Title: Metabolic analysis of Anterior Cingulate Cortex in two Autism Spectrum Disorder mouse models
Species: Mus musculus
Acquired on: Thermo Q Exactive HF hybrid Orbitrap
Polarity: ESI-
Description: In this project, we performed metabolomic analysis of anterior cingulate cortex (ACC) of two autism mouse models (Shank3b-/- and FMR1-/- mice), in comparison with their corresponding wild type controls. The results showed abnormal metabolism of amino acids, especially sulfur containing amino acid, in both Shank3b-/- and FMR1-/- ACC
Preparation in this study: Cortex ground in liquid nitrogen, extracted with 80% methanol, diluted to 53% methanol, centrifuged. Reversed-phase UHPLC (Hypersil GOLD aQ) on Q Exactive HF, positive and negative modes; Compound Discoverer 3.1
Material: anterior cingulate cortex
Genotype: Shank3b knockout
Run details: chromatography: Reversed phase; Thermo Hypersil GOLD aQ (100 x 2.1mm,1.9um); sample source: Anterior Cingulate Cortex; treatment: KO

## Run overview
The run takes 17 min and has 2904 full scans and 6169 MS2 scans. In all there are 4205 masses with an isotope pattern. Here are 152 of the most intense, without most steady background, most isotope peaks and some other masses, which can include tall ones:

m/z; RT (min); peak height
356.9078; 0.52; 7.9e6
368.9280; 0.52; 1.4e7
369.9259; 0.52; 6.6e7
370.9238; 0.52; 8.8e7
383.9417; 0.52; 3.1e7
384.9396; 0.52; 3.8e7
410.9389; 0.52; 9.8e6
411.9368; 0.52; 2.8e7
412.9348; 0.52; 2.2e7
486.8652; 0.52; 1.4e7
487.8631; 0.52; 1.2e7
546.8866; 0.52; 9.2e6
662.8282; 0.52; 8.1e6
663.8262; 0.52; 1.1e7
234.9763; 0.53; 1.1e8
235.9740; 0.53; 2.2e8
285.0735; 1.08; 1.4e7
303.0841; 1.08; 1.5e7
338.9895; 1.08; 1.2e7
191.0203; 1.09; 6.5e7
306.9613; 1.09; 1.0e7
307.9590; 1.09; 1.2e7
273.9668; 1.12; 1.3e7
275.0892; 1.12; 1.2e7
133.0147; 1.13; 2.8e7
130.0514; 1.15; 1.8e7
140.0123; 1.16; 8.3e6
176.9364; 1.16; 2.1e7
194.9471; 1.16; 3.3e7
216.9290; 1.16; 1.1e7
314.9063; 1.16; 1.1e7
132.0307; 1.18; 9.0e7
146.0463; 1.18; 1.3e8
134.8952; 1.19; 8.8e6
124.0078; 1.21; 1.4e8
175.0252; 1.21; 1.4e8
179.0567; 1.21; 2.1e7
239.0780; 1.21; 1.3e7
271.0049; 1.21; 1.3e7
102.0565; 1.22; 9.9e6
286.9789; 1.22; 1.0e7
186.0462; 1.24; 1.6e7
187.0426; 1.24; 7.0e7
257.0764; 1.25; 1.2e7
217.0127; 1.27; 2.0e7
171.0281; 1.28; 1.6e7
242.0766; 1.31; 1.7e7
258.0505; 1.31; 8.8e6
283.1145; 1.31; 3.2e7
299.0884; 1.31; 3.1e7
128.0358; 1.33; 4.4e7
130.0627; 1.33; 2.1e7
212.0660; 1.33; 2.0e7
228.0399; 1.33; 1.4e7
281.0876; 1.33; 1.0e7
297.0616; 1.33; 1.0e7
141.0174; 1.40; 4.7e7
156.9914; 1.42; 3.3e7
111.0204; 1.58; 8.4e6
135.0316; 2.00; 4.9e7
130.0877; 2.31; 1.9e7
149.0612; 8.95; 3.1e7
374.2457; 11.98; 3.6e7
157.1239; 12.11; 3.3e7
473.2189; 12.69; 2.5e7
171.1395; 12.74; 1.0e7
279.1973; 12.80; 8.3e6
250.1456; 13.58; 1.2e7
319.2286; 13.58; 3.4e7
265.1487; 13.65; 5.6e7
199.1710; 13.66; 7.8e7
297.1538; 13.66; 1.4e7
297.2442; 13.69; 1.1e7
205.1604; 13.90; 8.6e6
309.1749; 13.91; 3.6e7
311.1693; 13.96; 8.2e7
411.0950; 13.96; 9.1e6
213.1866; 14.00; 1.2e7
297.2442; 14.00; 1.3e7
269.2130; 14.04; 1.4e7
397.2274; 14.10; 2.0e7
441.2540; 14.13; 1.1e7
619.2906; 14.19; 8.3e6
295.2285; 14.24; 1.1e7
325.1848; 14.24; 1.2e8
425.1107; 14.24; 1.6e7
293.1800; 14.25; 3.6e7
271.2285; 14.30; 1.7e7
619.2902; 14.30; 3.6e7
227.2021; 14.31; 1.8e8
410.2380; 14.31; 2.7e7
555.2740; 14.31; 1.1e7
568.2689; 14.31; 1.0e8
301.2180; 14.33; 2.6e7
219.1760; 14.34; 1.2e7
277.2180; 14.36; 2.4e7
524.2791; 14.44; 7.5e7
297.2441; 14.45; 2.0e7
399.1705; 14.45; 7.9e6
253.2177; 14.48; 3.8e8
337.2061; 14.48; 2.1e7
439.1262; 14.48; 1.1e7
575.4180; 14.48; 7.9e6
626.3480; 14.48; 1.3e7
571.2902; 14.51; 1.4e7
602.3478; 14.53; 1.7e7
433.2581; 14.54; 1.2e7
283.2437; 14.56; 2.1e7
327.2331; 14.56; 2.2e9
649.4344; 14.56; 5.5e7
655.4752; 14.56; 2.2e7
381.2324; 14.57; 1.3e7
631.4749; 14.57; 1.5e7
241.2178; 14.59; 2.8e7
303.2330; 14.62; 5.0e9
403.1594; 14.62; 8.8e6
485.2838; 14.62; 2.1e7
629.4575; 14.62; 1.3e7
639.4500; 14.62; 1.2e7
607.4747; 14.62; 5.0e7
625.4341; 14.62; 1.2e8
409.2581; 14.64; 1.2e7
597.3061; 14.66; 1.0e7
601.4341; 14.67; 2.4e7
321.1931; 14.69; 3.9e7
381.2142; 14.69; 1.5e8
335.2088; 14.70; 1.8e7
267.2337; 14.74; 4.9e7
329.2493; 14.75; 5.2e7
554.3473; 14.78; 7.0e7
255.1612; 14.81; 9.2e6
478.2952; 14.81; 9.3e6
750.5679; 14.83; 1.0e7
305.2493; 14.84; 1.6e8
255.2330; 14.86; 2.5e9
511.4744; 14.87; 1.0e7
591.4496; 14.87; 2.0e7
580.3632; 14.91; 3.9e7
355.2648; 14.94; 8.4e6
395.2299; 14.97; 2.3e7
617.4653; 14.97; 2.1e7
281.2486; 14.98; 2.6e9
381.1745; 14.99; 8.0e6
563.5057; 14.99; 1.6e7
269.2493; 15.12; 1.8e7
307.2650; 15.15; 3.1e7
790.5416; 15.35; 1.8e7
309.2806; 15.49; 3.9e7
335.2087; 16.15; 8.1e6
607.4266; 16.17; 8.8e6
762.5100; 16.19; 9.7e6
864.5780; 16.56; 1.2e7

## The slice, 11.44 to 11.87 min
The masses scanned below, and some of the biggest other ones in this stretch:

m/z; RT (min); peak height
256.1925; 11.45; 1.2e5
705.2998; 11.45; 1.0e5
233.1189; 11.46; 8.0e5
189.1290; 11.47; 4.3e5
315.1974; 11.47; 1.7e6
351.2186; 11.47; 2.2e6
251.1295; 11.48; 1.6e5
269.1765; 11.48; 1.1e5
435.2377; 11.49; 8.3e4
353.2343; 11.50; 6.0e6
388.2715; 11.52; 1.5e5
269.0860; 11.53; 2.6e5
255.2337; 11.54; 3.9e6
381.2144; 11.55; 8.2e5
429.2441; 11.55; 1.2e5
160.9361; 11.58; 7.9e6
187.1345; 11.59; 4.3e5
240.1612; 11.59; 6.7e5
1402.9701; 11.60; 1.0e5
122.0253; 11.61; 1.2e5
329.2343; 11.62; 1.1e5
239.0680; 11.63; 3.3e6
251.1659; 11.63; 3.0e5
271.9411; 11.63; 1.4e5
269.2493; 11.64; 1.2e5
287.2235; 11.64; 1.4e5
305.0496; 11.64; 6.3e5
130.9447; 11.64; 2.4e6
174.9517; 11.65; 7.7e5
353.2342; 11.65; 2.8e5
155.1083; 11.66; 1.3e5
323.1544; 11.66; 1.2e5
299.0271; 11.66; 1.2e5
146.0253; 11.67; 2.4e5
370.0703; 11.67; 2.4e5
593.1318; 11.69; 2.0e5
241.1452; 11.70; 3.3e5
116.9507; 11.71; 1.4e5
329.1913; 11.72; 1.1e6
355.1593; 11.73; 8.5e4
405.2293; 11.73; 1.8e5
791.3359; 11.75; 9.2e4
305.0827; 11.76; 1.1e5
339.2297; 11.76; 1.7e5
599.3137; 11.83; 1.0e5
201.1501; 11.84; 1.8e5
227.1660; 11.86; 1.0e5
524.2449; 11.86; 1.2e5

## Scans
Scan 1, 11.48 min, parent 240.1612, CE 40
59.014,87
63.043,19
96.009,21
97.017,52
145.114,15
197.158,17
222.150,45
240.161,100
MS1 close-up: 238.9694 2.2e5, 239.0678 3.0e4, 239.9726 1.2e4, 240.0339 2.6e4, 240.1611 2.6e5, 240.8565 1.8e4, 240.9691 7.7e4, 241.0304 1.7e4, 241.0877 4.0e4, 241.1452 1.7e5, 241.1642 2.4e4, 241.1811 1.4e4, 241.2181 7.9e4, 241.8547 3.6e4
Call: Likely formula C13H23NO3 ([M-H]-, ion C13H22NO3-).
Peak assignments:
- 59.014 C2H3O2-
- 96.009 C4H2NO2-
- 97.017 C4H3NO2-•
- 222.150 C13H20NO2-
- 240.161 C13H22NO3- precursor

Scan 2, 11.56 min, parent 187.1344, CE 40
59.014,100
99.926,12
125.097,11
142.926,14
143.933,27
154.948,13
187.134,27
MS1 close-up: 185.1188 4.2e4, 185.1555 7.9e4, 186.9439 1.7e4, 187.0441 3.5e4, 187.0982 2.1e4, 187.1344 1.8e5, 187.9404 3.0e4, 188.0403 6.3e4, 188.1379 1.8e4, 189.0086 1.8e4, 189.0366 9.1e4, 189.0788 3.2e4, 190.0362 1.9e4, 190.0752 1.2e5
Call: Likely formula C10H20O3 ([M-H]-, ion C10H19O3-).
Peak assignments:
- 59.014 C2H3O2-
- 125.097 C8H13O-
- 187.134 C10H19O3- precursor
Candidates for C10H20O3 [M-H]-, with the chance of each:
- 3-Hydroxydecanoic acid, CCCCCCCC(O)CC(=O)O, p=0.38
- 3-hydroxy-4,6-dimethyloctanoic acid, CCC(C)CC(C)C(O)CC(=O)O, p=0.03
- other, p=0.59

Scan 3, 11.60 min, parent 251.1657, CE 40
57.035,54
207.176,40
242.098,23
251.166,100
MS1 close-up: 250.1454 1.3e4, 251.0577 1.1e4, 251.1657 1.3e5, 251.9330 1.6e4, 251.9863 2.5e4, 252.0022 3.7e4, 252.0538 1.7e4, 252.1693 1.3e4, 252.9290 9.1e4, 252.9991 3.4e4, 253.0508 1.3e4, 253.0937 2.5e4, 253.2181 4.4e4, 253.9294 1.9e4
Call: Likely formula C15H24O3 ([M-H]-, ion C15H23O3-).
Peak assignments:
- 57.035 C3H5O-
- 207.176 C14H23O-
- 251.166 C15H23O3- precursor
Candidates for C15H24O3 [M-H]-, with the chance of each:
- tricinonoic acid, C=C(C=CC(CCC(C)=O)C(C)C)CCC(=O)O, p=0.22
- 7-methylidene-10-oxo-4-propan-2-ylundec-5-enoic acid, C=C(C=CC(CCC(=O)O)C(C)C)CCC(C)=O, p=0.06
- C=C(C)C1CCC(C)(O)C1C1C(C(=O)O)C1(C)C, p=0.05
- other, p=0.67

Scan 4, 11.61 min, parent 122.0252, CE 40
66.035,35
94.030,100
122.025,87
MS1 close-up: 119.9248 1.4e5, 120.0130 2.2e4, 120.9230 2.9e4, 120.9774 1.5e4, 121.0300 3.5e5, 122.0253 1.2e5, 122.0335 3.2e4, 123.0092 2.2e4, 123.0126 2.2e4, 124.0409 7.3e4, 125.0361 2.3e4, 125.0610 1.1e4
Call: Likely formula C6H5NO2 ([M-H]-, ion C6H4NO2-).
Peak assignments:
- 66.035 C4H4N-
- 94.030 C5H4NO-
- 122.025 C6H4NO2- precursor
Candidates for C6H5NO2 [M-H]-, with the chance of each:
- 1H-pyrrole-2,5-dicarbaldehyde, O=Cc1ccc(C=O)[nH]1, p=0.08
- 1H-pyrrole-2,4-dicarbaldehyde, O=Cc1c[nH]c(C=O)c1, p=0.05
- other, p=0.87

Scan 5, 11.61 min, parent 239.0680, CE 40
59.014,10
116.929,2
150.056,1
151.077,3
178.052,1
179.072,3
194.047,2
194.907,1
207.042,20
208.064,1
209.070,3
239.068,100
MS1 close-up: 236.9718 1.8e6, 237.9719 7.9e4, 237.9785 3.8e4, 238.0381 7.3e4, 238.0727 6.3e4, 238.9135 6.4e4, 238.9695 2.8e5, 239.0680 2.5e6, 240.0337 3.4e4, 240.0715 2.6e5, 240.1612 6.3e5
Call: The ion is C10H11N2O5-. Likely class: Phenols.
Peak assignments:
- 59.014 C2H3O2-
- 150.056 C8H8NO2-
- 151.077 C9H11O2-
- 178.052 C9H8NO3-
- 194.047 C9H8NO4-
- 207.042 C9H7N2O4-
- 239.068 C10H11N2O5- precursor

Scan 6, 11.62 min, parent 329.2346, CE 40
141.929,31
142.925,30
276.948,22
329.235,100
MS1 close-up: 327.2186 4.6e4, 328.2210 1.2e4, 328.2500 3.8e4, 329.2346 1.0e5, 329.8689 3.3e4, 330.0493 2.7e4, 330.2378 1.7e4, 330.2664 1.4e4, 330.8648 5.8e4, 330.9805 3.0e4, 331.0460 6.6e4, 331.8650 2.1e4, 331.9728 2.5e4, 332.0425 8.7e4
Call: Best ion formula, uncertain: C18H33O5-.

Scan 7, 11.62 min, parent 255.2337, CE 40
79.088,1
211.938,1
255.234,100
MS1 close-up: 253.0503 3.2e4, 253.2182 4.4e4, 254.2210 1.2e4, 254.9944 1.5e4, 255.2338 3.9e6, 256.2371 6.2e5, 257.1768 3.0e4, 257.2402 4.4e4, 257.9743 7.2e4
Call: Best ion formula, uncertain: C16H31O2-. A better scan would help confirm this.

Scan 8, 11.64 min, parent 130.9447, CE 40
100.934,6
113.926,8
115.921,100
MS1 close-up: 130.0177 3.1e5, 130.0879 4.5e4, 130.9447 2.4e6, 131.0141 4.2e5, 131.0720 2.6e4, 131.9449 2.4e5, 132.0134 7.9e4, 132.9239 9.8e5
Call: Reads as inorganic or metal-containing ion.

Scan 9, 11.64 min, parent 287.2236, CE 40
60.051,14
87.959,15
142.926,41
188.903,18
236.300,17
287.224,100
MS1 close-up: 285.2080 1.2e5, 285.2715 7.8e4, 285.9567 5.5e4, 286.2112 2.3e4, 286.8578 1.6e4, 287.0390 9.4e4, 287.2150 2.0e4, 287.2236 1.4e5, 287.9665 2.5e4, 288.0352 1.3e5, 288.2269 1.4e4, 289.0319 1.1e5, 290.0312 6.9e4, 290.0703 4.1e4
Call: Best ion formula, uncertain: C16H31O4-. The spectrum may be mixed.

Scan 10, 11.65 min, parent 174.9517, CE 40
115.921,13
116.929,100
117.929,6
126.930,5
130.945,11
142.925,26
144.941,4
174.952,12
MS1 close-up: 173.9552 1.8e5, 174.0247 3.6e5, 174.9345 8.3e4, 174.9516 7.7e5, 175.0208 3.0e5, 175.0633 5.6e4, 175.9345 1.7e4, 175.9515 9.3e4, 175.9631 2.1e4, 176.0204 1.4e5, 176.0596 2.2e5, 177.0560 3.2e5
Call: Reads as inorganic or metal-containing ion.

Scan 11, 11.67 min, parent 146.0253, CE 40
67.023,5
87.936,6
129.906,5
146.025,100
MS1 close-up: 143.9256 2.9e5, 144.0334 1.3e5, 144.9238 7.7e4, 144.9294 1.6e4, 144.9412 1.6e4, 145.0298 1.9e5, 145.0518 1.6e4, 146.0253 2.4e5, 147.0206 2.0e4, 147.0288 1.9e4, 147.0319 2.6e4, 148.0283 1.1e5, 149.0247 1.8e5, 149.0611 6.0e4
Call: Best ion formula, uncertain: C8H4NO2-.

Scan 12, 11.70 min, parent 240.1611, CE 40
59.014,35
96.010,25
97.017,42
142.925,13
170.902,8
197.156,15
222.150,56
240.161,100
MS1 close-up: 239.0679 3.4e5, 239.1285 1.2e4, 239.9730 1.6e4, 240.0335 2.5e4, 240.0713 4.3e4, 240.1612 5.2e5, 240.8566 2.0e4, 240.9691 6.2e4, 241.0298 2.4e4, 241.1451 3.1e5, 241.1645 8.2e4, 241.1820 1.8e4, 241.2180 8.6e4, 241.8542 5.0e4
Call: Likely formula C13H23NO3 ([M-H]-, ion C13H22NO3-).
Peak assignments:
- 59.014 C2H3O2-
- 96.010 C4H2NO2-
- 97.017 C4H3NO2-•
- 197.156 C12H21O2-
- 222.150 C13H20NO2-
- 240.161 C13H22NO3- precursor

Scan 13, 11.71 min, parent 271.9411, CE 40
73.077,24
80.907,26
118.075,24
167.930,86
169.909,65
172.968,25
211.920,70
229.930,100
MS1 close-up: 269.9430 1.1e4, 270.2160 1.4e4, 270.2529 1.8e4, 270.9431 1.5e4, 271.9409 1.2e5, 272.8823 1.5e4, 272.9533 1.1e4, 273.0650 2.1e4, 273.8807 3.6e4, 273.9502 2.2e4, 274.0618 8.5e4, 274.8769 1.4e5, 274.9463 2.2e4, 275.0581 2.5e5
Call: Reads as inorganic or metal-containing ion.

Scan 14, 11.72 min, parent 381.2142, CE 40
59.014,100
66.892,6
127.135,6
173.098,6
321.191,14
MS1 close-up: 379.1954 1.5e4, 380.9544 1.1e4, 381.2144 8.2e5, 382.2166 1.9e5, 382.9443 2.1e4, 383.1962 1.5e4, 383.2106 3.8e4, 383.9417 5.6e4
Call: Best ion formula, uncertain: C17H33O9-.
Peak assignments:
- 59.014 C2H3O2-
- 173.098 C12H13O-

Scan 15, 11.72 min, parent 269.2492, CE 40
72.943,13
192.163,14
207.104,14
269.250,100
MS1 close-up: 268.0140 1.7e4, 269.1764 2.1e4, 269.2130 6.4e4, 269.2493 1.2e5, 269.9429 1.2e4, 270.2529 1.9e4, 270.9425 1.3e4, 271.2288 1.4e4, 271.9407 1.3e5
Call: The ion is C17H33O2-.

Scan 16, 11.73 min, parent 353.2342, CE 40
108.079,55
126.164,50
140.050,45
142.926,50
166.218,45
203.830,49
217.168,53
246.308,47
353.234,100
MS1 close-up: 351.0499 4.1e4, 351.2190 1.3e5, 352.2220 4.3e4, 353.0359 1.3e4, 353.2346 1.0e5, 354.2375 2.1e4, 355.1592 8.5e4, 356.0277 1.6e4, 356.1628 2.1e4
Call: Best ion formula, uncertain: C20H33O5-. Some main peaks are unassigned, so the spectrum may be mixed.

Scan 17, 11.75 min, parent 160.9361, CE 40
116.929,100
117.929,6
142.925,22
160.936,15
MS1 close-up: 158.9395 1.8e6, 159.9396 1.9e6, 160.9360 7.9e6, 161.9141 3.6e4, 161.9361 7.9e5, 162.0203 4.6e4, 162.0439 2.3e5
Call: Reads as inorganic or metal-containing ion.

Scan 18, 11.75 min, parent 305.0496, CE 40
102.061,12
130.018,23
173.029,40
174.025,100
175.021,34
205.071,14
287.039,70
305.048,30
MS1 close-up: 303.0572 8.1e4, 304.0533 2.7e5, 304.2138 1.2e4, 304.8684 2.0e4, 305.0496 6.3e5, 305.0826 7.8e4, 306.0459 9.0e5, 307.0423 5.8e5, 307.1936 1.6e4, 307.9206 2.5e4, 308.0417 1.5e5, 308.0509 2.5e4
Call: Losses from the precursor: H2O to 287.039. Formula candidates: C14H11FN2O3P- 0.64; C15H11ClFN2O2- 0.36. The first would be C14H12FN2O3P as [M-H]-.

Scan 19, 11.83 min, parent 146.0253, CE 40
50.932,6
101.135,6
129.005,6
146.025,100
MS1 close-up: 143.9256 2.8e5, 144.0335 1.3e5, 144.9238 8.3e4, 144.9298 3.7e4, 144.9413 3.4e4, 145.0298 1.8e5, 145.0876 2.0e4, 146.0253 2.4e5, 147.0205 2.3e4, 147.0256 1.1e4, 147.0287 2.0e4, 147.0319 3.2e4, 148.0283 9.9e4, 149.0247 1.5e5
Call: Likely formula C8H5NO2 ([M-H]-, ion C8H4NO2-).

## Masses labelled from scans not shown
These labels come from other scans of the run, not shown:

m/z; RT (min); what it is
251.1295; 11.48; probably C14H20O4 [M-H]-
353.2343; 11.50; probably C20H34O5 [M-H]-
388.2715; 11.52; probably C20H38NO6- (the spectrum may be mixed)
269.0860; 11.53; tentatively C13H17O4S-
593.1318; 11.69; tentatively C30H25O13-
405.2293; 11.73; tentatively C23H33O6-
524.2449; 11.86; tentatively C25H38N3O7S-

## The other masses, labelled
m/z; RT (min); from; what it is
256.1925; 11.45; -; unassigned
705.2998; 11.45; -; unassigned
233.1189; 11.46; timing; probably [M-H-H2O]- of the molecule that gives 251.1295 (C14H20O4)
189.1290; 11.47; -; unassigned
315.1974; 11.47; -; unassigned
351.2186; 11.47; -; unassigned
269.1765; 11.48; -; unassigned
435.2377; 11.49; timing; probably [M-H+CH3COONa]- of the molecule that gives 353.2343 (C20H34O5)
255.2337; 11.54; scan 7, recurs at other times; tentatively C16H31O2- (perhaps background, or a peak's tail)
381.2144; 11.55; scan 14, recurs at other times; tentatively C17H33O9- (perhaps background, or a peak's tail)
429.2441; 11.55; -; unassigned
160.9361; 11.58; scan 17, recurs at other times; probably an inorganic or metal-containing ion (perhaps background, or a peak's tail)
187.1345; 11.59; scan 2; probably C10H20O3 [M-H]-
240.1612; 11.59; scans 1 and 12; probably C13H23NO3 [M-H]-
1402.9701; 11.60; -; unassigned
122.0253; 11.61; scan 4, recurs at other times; probably C6H5NO2 [M-H]- (perhaps background, or a peak's tail)
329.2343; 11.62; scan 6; tentatively C18H33O5-
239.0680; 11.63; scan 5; C10H11N2O5-
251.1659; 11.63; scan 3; probably C15H24O3 [M-H]-
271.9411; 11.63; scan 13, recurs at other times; probably an inorganic or metal-containing ion (perhaps background, or a peak's tail)
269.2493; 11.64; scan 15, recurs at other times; probably C17H33O2- (perhaps background, or a peak's tail)
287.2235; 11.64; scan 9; tentatively C16H31O4- (the spectrum may be mixed)
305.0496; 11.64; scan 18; unassigned
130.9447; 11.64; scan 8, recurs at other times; probably an inorganic or metal-containing ion (perhaps background, or a peak's tail)
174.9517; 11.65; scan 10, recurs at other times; probably an inorganic or metal-containing ion (perhaps background, or a peak's tail)
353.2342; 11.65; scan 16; tentatively C20H33O5- (the spectrum may be mixed)
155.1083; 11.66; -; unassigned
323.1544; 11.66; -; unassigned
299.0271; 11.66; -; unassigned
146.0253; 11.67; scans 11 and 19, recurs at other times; probably C8H5NO2 [M-H]- (perhaps background, or a peak's tail)
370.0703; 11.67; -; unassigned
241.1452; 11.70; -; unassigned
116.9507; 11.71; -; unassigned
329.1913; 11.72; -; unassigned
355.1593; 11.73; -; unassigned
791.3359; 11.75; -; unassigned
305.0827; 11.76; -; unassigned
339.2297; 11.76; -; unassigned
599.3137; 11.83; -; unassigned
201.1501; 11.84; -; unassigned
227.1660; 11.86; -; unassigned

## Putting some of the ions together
- At 11.48 min, 2 masses probably come from one molecule, C14H20O4: 251.1295 [M-H]- and 233.1189 [M-H-H2O]-.
- At 11.50 min, 2 masses probably come from one molecule, C20H34O5: 353.2343 [M-H]- and 435.2377 [M-H+CH3COONa]-.